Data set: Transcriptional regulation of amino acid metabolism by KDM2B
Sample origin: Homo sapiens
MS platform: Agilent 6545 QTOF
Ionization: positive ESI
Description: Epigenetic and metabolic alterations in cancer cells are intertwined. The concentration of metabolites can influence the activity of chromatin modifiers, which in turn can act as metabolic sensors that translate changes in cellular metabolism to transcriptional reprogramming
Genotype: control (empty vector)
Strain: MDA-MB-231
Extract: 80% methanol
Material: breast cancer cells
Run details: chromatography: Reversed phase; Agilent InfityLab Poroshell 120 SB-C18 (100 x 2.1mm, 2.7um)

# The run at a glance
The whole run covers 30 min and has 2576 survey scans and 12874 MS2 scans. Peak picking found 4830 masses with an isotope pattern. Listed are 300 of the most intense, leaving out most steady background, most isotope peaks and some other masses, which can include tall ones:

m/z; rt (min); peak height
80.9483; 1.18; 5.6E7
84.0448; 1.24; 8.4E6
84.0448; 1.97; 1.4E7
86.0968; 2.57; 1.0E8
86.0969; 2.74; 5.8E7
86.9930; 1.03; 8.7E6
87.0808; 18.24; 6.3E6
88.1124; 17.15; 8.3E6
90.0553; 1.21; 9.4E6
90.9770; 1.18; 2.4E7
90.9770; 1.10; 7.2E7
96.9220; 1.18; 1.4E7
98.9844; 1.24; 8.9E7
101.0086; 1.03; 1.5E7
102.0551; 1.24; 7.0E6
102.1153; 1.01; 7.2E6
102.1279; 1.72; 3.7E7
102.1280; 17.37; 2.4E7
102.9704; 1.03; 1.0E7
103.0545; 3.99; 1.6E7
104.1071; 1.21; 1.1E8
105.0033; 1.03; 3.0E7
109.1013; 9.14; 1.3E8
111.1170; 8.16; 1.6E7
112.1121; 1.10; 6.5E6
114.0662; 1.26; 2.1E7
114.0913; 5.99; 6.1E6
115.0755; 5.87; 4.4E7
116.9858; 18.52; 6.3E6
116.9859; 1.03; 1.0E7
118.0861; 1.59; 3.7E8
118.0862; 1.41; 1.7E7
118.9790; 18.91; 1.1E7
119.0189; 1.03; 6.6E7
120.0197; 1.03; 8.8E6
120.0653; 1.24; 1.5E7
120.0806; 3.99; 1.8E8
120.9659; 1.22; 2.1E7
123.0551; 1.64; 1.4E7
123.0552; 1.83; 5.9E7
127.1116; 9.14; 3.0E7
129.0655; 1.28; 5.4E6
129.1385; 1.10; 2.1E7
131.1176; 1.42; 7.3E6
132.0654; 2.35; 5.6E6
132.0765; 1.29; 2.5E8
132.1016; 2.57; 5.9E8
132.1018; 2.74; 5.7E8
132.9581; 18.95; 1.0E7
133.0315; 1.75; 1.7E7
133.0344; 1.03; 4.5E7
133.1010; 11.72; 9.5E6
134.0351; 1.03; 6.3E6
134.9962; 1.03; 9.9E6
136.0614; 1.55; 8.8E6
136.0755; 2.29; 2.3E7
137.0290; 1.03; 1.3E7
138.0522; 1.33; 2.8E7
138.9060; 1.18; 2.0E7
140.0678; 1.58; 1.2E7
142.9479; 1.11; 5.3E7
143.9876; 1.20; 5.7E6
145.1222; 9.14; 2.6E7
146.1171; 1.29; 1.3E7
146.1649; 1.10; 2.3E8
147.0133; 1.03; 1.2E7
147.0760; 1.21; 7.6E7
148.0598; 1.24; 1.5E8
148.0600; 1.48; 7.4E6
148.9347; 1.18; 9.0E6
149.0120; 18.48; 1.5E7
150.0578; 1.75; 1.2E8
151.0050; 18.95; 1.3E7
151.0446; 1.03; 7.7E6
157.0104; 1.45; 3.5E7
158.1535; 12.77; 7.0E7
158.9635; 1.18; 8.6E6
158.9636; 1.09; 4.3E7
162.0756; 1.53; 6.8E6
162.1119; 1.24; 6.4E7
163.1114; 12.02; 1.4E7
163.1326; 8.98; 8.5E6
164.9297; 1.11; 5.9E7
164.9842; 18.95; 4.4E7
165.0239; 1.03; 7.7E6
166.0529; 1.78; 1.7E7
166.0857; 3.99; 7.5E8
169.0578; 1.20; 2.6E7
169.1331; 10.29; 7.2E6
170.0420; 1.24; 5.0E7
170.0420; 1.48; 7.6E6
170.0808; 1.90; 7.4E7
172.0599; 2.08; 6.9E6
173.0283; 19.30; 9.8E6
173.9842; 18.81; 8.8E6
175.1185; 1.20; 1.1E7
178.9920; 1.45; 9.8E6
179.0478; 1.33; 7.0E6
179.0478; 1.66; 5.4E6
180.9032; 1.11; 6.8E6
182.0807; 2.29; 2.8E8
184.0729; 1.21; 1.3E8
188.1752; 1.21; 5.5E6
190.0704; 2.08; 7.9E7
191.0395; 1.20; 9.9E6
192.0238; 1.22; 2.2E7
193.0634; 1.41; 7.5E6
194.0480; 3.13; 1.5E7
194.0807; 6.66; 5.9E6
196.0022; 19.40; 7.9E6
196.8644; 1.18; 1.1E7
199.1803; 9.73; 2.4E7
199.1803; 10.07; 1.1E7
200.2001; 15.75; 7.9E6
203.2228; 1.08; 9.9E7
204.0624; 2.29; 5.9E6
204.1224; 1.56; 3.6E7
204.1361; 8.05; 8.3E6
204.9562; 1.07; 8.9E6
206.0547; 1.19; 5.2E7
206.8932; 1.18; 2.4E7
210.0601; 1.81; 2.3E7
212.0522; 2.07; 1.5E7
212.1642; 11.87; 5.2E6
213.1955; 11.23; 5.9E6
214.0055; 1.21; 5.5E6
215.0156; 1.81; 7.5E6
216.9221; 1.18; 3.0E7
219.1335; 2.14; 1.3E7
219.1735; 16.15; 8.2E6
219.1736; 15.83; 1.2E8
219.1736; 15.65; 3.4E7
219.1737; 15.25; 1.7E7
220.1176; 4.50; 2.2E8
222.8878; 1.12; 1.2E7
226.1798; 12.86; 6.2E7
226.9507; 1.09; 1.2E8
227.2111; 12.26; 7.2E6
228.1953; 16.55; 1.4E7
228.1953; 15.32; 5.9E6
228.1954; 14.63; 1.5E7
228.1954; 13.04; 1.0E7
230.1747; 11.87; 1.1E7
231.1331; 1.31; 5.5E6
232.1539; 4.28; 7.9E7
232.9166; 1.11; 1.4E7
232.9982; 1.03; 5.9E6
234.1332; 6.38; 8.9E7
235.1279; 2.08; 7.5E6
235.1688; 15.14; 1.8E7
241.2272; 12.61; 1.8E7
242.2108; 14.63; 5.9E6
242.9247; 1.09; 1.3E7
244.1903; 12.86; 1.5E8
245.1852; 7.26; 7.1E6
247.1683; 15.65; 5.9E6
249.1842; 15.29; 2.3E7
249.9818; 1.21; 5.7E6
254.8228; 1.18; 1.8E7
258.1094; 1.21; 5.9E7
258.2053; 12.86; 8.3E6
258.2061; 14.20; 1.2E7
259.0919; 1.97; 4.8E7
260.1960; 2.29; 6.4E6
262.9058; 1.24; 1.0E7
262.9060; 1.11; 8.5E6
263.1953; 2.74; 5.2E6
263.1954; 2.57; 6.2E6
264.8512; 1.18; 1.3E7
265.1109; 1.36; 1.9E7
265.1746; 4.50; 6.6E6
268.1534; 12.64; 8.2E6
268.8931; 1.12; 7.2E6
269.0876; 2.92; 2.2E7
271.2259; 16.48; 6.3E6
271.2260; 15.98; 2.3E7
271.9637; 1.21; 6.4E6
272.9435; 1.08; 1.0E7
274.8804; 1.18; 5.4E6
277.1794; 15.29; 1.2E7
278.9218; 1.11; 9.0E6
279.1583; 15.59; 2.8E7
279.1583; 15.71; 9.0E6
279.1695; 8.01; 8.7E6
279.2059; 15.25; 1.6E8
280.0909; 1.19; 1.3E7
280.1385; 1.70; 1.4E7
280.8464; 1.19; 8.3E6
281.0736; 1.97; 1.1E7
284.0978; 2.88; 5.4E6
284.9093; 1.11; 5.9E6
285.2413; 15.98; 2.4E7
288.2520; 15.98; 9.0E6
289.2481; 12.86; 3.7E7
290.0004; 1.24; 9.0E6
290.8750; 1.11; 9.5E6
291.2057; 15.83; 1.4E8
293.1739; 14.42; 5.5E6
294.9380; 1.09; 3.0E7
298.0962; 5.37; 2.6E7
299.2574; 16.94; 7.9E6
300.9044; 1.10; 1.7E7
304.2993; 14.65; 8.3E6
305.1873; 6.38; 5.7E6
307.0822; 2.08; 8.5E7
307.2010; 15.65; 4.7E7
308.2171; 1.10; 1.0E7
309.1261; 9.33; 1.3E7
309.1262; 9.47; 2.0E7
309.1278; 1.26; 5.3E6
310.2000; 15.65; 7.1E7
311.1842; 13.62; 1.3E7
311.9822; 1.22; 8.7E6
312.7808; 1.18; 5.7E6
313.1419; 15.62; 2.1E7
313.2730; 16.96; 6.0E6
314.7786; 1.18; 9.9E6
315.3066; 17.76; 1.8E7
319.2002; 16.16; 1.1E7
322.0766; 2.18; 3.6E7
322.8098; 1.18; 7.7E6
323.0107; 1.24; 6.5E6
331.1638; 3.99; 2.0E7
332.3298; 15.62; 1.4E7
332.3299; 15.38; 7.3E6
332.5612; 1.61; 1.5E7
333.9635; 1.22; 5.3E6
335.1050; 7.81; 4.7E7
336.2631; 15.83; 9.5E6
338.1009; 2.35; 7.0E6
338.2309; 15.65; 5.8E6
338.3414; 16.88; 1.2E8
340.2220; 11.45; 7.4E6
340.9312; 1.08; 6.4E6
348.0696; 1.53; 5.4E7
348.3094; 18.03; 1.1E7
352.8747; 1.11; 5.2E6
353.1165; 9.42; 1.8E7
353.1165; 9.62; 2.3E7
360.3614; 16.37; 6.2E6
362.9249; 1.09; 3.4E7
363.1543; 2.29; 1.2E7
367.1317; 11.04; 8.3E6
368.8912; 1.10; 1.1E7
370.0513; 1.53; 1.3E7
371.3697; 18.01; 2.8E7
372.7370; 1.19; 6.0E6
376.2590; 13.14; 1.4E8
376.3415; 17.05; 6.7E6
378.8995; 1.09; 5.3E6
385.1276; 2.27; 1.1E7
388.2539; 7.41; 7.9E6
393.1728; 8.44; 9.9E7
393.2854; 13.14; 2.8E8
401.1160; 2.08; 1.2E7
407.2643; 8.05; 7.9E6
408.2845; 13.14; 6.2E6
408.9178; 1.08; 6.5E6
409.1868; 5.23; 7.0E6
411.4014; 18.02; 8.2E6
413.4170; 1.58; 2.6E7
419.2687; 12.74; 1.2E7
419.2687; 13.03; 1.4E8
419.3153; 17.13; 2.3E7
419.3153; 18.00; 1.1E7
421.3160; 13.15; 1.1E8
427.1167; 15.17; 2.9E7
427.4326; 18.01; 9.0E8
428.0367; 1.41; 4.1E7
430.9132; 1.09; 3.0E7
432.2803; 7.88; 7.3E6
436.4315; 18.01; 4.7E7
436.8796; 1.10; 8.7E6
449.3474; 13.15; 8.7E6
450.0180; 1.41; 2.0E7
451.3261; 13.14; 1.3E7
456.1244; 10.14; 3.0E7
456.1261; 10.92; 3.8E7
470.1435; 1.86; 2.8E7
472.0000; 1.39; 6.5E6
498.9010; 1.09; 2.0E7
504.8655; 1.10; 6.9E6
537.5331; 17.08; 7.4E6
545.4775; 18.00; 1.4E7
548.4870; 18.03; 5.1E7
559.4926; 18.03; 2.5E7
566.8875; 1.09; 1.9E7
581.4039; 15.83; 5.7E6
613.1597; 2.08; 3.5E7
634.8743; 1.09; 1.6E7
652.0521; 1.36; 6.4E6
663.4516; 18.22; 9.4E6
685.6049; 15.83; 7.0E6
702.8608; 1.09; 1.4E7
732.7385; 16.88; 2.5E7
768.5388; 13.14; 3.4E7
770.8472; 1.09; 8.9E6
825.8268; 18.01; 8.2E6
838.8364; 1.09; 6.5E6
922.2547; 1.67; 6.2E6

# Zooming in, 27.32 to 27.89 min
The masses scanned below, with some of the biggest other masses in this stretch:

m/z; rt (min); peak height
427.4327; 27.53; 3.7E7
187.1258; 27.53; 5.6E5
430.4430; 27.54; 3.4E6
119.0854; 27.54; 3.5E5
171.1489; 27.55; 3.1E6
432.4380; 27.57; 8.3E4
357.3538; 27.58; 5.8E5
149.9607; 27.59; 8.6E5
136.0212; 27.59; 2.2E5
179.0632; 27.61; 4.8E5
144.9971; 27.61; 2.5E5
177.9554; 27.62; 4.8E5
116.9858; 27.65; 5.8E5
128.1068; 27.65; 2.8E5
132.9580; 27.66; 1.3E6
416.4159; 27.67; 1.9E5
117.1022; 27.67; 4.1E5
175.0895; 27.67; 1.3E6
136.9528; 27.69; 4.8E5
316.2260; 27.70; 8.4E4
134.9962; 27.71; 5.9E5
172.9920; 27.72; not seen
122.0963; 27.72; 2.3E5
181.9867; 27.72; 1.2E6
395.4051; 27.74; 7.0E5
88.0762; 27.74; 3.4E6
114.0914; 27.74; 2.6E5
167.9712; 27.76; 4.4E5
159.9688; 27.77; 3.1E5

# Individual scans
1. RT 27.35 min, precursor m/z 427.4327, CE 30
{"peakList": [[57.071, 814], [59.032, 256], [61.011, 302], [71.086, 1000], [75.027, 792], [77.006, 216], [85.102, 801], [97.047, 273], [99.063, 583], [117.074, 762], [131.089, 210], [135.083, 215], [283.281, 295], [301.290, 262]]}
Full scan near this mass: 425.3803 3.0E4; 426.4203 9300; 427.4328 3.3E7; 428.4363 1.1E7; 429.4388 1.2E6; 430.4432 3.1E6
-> Fragments with one fitting formula: 85.102 C6H13+, 71.086 C5H11+.

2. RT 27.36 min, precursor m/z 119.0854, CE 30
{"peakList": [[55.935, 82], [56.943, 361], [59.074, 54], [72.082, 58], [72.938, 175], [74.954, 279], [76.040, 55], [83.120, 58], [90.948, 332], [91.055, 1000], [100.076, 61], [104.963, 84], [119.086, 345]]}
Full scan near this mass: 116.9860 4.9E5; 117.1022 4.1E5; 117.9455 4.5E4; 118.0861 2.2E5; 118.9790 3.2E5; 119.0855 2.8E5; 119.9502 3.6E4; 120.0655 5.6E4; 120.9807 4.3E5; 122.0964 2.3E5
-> Composition C9H11+; not identified further. May be an in-source fragment. The spectrum may be mixed.

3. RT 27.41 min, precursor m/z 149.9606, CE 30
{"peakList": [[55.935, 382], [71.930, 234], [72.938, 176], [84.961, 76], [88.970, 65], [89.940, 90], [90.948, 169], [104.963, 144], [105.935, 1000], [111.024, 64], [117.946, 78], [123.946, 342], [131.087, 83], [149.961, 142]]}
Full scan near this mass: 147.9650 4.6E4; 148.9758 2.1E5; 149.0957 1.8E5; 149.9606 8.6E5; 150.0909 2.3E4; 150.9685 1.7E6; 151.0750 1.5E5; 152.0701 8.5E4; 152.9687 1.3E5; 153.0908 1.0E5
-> Likely inorganic or metal-containing ion.

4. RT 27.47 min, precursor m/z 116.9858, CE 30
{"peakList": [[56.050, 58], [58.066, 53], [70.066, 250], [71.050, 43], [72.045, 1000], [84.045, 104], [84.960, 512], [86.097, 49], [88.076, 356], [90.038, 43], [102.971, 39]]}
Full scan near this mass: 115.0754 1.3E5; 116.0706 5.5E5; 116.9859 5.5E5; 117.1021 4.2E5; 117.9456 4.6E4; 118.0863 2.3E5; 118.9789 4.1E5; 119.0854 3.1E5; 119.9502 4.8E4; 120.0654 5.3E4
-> Precursor loses CH4O to 84.960.

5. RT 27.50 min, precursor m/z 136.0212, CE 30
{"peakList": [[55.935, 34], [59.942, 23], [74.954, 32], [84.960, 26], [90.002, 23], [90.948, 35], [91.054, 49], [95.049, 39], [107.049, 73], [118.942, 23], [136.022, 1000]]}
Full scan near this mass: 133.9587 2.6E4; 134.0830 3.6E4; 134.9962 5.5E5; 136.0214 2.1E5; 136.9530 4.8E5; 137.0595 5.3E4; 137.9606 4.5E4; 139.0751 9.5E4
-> Tentative composition C7H6NS+. This scan alone may not settle the call.

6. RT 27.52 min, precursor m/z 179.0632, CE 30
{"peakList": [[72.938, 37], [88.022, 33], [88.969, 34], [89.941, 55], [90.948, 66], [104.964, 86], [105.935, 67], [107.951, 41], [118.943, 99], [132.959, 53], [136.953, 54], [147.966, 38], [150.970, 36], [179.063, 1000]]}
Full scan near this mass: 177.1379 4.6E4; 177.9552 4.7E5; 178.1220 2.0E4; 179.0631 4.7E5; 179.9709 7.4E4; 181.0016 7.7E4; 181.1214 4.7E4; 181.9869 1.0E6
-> Likely inorganic or metal-containing ion.

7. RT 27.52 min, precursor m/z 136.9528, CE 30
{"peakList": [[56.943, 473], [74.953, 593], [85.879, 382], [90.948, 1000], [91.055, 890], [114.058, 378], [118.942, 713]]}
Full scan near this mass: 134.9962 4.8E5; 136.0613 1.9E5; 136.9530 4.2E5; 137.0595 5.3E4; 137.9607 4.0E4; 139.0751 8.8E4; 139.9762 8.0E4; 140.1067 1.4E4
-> Likely iron adduct ion: FeCH5O4+.

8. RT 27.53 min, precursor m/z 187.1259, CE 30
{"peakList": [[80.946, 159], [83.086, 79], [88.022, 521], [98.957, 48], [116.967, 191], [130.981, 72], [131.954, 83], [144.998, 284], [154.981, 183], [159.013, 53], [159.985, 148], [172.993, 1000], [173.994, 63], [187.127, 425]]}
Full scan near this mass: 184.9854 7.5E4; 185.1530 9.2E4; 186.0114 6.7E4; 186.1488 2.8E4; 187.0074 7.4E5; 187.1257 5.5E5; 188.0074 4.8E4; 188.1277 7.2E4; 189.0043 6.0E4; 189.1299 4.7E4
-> Peaks explained: 88.022 C3H6NS+, 83.086 C6H11+. Likely formula C9H18N2S ([M+H]+, ion C9H19N2S+). Much of the strong signal is not assigned to this ion. The spectrum may be mixed.

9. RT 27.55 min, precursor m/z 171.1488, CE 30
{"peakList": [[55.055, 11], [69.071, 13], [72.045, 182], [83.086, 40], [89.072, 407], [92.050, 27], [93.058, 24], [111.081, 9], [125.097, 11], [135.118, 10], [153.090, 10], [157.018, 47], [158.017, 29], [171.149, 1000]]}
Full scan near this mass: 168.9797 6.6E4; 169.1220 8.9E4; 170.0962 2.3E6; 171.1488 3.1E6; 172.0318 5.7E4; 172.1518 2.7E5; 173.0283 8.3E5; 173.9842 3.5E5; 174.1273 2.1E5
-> Fragments: 92.050 C6H6N+, 89.072 C3H9N2O+, 83.086 C6H11+, 72.045 C3H6NO+. [M+H]+ of C9H18N2O; best candidate, uncertain: 3-Cyclohexyl-1,1-dimethylurea, CN(C)C(=O)NC1CCCCC1.
Candidates for C9H18N2O [M+H]+, with the chance of each:
3-Cyclohexyl-1,1-dimethylurea, CN(C)C(=O)NC1CCCCC1 0.64
not listed 0.36

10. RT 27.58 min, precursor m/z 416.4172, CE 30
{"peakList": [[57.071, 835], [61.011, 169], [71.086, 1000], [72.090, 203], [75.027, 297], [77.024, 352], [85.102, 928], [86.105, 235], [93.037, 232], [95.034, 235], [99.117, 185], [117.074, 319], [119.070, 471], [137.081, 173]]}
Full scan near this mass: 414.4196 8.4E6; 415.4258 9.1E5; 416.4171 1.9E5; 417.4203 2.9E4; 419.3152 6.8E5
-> Fragments with one fitting formula: 119.070 C5H11O3+, 99.117 C7H15+, 85.102 C6H13+, 77.024 C2H5O3+.

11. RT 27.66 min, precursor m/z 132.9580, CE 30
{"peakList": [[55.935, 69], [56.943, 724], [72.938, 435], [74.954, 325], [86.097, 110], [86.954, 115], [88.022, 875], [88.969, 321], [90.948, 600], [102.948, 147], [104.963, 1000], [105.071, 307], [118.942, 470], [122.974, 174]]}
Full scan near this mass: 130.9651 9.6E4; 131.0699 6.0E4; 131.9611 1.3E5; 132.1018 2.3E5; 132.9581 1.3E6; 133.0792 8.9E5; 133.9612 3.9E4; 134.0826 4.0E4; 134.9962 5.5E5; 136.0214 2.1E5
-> Likely inorganic or metal-containing ion.

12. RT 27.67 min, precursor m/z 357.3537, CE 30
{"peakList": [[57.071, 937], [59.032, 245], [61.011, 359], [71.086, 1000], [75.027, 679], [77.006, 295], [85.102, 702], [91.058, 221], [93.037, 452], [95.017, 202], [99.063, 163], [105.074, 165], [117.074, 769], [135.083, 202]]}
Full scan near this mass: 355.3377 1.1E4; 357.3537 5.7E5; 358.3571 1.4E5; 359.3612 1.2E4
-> Fragments with one fitting formula: 85.102 C6H13+, 71.086 C5H11+.

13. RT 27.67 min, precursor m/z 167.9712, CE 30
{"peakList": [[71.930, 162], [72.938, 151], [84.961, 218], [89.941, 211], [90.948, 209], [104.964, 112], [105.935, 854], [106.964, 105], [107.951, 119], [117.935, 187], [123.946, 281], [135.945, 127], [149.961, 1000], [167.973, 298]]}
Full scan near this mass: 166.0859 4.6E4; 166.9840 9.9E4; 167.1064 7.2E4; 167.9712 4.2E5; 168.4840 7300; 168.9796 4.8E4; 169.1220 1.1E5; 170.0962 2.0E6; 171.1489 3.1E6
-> Likely inorganic or metal-containing ion.

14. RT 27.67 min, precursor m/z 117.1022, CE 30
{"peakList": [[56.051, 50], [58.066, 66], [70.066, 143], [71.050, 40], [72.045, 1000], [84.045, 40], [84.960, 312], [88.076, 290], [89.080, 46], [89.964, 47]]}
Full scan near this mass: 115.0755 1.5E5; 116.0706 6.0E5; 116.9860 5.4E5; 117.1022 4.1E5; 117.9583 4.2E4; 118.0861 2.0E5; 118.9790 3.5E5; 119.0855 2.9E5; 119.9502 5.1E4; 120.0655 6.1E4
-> [M+H]+ of C5H12N2O; best candidate, uncertain: Tetramethylurea, CN(C)C(=O)N(C)C. This scan alone may not settle the call. The spectrum may be mixed.
Candidates for C5H12N2O [M+H]+, with the chance of each:
Tetramethylurea, CN(C)C(=O)N(C)C 0.61
not listed 0.39

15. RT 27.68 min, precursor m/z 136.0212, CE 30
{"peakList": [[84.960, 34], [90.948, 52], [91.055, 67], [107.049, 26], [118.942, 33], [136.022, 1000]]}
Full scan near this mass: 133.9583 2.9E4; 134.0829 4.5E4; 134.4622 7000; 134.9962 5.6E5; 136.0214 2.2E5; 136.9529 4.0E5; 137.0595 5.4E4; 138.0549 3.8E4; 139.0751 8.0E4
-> Tentative composition C7H6NS+. This scan alone may not settle the call.

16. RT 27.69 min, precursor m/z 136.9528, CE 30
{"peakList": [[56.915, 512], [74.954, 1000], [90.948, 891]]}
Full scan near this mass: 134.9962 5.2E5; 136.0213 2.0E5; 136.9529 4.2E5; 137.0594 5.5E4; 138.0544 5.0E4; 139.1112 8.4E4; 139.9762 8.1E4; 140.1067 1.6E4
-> Likely iron adduct ion: FeCH5O4+. This scan alone may not settle the call.

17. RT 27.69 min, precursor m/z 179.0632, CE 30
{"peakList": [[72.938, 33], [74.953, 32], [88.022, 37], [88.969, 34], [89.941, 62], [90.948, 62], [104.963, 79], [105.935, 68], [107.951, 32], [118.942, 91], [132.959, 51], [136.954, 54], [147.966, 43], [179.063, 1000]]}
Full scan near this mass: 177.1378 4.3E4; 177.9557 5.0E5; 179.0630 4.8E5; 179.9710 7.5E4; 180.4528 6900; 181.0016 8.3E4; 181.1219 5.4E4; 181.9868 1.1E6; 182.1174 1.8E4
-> Likely inorganic or metal-containing ion.

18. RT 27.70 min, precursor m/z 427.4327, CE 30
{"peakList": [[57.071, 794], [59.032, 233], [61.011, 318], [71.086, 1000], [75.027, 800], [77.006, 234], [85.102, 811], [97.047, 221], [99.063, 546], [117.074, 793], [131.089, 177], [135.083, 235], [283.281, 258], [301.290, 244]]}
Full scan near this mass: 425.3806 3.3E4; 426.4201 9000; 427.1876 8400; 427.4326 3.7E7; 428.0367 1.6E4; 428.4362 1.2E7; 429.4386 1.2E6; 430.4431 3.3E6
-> Fragments with one fitting formula: 85.102 C6H13+, 71.086 C5H11+.

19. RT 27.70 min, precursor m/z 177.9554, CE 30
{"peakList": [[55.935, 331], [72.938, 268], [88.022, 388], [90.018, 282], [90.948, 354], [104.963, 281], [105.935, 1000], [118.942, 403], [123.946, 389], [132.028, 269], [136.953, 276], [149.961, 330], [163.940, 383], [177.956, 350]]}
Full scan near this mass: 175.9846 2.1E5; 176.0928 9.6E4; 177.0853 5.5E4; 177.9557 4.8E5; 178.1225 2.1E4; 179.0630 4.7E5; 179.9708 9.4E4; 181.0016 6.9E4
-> Likely inorganic or metal-containing ion.

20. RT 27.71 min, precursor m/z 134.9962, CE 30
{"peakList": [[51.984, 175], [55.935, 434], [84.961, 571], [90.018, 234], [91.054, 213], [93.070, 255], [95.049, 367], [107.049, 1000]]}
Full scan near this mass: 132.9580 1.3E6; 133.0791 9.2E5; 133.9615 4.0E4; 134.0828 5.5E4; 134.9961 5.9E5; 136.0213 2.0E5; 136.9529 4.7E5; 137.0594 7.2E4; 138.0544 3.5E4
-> Unassigned.

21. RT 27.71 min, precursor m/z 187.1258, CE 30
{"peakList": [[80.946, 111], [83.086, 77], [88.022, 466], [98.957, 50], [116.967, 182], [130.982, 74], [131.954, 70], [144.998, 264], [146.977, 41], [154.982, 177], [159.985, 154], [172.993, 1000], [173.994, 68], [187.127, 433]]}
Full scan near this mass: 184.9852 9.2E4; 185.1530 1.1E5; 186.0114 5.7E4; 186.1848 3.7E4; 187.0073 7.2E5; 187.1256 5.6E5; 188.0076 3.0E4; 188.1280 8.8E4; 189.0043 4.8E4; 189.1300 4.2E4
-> Likely formula C9H18N2S ([M+H]+, ion C9H19N2S+). Much of the strong signal is not assigned to this ion. The spectrum may be mixed.

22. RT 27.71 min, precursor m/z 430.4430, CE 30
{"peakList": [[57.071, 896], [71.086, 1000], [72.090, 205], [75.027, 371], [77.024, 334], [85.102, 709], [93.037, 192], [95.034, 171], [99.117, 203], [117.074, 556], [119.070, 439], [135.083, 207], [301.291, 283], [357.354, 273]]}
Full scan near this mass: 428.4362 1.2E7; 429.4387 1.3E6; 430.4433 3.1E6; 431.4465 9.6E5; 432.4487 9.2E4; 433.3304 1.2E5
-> Fragments with one fitting formula: 119.070 C5H11O3+, 99.117 C7H15+, 85.102 C6H13+, 77.024 C2H5O3+.

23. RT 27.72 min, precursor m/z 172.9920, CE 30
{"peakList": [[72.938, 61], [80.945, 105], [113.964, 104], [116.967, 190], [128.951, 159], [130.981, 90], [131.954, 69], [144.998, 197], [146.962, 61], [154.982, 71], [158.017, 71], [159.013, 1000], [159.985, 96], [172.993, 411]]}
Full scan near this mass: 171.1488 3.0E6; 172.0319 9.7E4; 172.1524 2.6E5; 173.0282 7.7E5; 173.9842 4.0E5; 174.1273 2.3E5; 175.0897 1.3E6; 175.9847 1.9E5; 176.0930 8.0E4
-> Likely inorganic or metal-containing ion.

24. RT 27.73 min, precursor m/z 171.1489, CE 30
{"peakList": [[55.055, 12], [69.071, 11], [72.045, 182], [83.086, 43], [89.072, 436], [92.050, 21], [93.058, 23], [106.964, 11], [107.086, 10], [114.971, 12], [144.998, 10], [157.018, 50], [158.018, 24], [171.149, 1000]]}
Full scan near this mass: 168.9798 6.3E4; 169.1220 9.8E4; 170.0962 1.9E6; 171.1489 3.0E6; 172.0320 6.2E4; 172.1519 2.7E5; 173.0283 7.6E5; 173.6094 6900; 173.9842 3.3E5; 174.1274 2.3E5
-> Fragments: 92.050 C6H6N+, 89.072 C3H9N2O+, 83.086 C6H11+, 72.045 C3H6NO+. [M+H]+ of C9H18N2O; best candidate, uncertain: 3-Cyclohexyl-1,1-dimethylurea, CN(C)C(=O)NC1CCCCC1.
Candidates for C9H18N2O [M+H]+, with the chance of each:
3-Cyclohexyl-1,1-dimethylurea, CN(C)C(=O)NC1CCCCC1 0.64
not listed 0.36

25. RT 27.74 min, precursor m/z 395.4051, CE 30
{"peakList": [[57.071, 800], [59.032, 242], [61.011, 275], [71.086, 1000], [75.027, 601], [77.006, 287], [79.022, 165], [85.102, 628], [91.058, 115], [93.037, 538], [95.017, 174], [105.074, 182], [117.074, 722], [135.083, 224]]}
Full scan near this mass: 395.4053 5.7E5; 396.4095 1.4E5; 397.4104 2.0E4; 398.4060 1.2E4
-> Fragments with one fitting formula: 85.102 C6H13+, 71.086 C5H11+.

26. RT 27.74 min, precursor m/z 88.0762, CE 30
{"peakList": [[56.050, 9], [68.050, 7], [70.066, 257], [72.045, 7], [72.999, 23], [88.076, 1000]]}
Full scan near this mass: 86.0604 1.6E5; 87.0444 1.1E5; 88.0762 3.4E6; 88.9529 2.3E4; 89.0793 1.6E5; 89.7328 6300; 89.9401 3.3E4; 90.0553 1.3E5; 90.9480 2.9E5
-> Composition C4H10NO+; not identified further.
Candidates, with the chance of each:
Diethanolamine, OCCNCCO as [M+H-H2O]+ 0.28
1,2-dimethylaziridin-2-ol, CN1CC1(C)O as [M+H]+ 0.05
2-(1-Aziridinyl)ethanol, OCCN1CC1 as [M+H]+ 0.04
not listed 0.63

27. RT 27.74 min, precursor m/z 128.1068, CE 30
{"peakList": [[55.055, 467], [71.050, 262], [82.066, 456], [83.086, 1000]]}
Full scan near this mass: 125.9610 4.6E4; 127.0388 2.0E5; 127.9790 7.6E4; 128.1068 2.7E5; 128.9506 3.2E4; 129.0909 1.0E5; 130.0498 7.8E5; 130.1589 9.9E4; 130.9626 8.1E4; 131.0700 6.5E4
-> Assigned product ions: 83.086 C6H11+, 82.066 C5H8N+, 71.050 C4H7O+, 55.055 C4H7+. Likely formula C7H13NO ([M+H]+, ion C7H14NO+).
Candidates for C7H13NO [M+H]+, with the chance of each:
N-Cyclohexylformamide, O=CNC1CCCCC1 0.48
Cyclohexanecarboxamide, NC(=O)C1CCCCC1 0.08
not listed 0.44

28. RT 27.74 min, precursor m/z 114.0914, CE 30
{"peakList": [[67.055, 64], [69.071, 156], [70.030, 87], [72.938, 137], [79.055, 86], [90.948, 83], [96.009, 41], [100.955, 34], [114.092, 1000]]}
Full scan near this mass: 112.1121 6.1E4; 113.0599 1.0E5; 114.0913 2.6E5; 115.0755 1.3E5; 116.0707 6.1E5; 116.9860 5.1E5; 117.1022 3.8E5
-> Peaks explained: 70.030 C3H4NO+, 69.071 C5H9+. Likely formula C6H11NO ([M+H]+, ion C6H12NO+).
Candidates for C6H11NO [M+H]+, with the chance of each:
Caprolactam, OC1=NCCCCC1 0.11
cyclopentanecarboxamide, NC(=O)C1CCCC1 0.03
not listed 0.86

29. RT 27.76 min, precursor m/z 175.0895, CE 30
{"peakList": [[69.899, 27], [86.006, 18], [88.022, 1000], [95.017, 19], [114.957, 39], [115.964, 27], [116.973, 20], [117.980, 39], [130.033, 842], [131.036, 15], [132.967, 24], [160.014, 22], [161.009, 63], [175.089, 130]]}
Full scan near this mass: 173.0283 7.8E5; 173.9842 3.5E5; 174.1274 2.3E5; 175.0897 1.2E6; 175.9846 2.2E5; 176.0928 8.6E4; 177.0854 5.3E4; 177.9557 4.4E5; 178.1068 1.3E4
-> Assigned ions: 130.033 C5H8NOS+, 88.022 C3H6NS+. Likely formula C7H14N2OS ([M+H]+, ion C7H15N2OS+).
Candidates for C7H14N2OS [M+H]+, with the chance of each:
N,N-dimethylmorpholine-4-carbothioamide, CN(C)C(=S)N1CCOCC1 0.36
not listed 0.64

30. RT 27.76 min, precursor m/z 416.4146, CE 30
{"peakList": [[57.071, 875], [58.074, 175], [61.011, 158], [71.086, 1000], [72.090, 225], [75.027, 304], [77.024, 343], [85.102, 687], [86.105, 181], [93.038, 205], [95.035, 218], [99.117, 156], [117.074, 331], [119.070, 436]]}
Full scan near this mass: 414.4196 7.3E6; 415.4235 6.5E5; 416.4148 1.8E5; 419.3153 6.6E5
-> Fragments with one fitting formula: 119.070 C5H11O3+, 99.117 C7H15+, 85.102 C6H13+, 77.024 C2H5O3+.

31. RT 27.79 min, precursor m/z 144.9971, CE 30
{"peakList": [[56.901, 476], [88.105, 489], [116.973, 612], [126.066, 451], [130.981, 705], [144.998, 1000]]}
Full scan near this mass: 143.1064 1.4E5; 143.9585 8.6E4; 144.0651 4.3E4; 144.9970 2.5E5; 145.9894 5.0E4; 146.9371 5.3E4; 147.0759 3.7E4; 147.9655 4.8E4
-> Likely inorganic or metal-containing ion.

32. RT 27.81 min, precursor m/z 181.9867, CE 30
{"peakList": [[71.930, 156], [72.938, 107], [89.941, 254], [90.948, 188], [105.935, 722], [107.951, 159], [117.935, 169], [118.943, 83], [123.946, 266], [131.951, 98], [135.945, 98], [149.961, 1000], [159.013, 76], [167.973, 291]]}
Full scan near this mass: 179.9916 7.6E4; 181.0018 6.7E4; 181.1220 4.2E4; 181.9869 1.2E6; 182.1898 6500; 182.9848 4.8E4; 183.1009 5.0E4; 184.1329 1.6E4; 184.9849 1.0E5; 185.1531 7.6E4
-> Likely inorganic or metal-containing ion.

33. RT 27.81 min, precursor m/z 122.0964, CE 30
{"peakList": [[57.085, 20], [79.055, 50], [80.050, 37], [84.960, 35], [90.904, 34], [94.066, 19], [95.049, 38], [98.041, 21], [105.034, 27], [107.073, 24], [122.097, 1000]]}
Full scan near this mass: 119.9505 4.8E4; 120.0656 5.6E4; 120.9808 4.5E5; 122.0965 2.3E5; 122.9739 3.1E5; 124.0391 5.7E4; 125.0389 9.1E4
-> Peaks explained: 94.066 C6H8N+, 80.050 C5H6N+, 79.055 C6H7+. Tentative composition C8H12N+.

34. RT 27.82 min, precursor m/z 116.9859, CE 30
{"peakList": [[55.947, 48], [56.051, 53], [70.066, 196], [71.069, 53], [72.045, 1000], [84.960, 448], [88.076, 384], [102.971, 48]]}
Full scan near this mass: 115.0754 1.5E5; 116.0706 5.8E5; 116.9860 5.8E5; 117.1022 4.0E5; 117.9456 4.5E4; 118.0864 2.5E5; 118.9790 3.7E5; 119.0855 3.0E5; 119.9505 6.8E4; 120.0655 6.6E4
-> Precursor loses CH4O to 84.960.

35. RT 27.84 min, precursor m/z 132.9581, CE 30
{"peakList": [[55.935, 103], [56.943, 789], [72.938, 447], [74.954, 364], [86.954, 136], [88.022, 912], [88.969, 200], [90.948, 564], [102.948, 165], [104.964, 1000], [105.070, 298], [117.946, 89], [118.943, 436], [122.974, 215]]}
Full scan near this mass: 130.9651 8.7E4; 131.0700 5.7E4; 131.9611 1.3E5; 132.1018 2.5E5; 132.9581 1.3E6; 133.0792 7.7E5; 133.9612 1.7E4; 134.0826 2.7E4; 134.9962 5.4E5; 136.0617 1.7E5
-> Likely inorganic or metal-containing ion.

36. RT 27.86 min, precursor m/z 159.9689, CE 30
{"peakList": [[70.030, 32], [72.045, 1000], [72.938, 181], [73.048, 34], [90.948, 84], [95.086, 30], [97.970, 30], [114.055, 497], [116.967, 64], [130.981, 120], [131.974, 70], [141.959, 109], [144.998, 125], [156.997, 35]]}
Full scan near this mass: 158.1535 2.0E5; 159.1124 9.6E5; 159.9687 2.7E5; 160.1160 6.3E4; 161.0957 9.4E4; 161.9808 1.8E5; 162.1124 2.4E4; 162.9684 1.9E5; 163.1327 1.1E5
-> Likely inorganic or metal-containing ion. This scan alone may not settle the call.

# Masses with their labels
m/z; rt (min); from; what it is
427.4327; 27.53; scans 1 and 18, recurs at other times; not assigned (perhaps background, or a peak's tail)
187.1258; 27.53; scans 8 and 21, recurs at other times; probably C9H18N2S [M+H]+ (the spectrum may be mixed) (perhaps background, or a peak's tail)
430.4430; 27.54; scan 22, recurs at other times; not assigned (perhaps background, or a peak's tail)
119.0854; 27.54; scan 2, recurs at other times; probably C9H11+ (the spectrum may be mixed) (perhaps background, or a peak's tail)
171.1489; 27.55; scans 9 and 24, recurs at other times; tentatively 3-Cyclohexyl-1,1-dimethylurea, C9H18N2O [M+H]+ (perhaps background, or a peak's tail)
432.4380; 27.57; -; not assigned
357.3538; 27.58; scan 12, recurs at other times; not assigned (perhaps background, or a peak's tail)
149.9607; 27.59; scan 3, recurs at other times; probably an inorganic or metal-containing ion (perhaps background, or a peak's tail)
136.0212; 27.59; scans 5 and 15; tentatively C7H6NS+
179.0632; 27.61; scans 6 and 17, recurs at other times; probably an inorganic or metal-containing ion (perhaps background, or a peak's tail)
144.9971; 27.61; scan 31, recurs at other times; probably an inorganic or metal-containing ion (perhaps background, or a peak's tail)
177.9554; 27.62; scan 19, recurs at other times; probably an inorganic or metal-containing ion (perhaps background, or a peak's tail)
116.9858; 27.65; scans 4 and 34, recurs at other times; not assigned (perhaps background, or a peak's tail)
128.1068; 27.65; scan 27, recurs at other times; probably C7H13NO [M+H]+ (perhaps background, or a peak's tail)
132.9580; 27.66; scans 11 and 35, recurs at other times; probably an inorganic or metal-containing ion (perhaps background, or a peak's tail)
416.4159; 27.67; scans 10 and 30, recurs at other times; not assigned (perhaps background, or a peak's tail)
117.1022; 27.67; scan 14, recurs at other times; tentatively Tetramethylurea, C5H12N2O [M+H]+ (the spectrum may be mixed) (perhaps background, or a peak's tail)
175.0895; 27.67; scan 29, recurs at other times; probably C7H14N2OS [M+H]+ (perhaps background, or a peak's tail)
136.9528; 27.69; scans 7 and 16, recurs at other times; probably an iron adduct ion (perhaps background, or a peak's tail)
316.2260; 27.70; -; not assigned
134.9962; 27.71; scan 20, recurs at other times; not assigned (perhaps background, or a peak's tail)
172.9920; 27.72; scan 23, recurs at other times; probably an inorganic or metal-containing ion (not in the survey scan, so doubtful) (perhaps background, or a peak's tail)
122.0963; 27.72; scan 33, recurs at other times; tentatively C8H12N+ (perhaps background, or a peak's tail)
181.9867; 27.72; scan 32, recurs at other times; probably an inorganic or metal-containing ion (perhaps background, or a peak's tail)
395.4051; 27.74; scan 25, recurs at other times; not assigned (perhaps background, or a peak's tail)
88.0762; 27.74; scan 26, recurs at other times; C4H10NO+ (perhaps background, or a peak's tail)
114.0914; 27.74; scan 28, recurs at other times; probably C6H11NO [M+H]+ (perhaps background, or a peak's tail)
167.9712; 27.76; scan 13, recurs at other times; probably an inorganic or metal-containing ion (perhaps background, or a peak's tail)
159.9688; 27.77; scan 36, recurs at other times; probably an inorganic or metal-containing ion (perhaps background, or a peak's tail)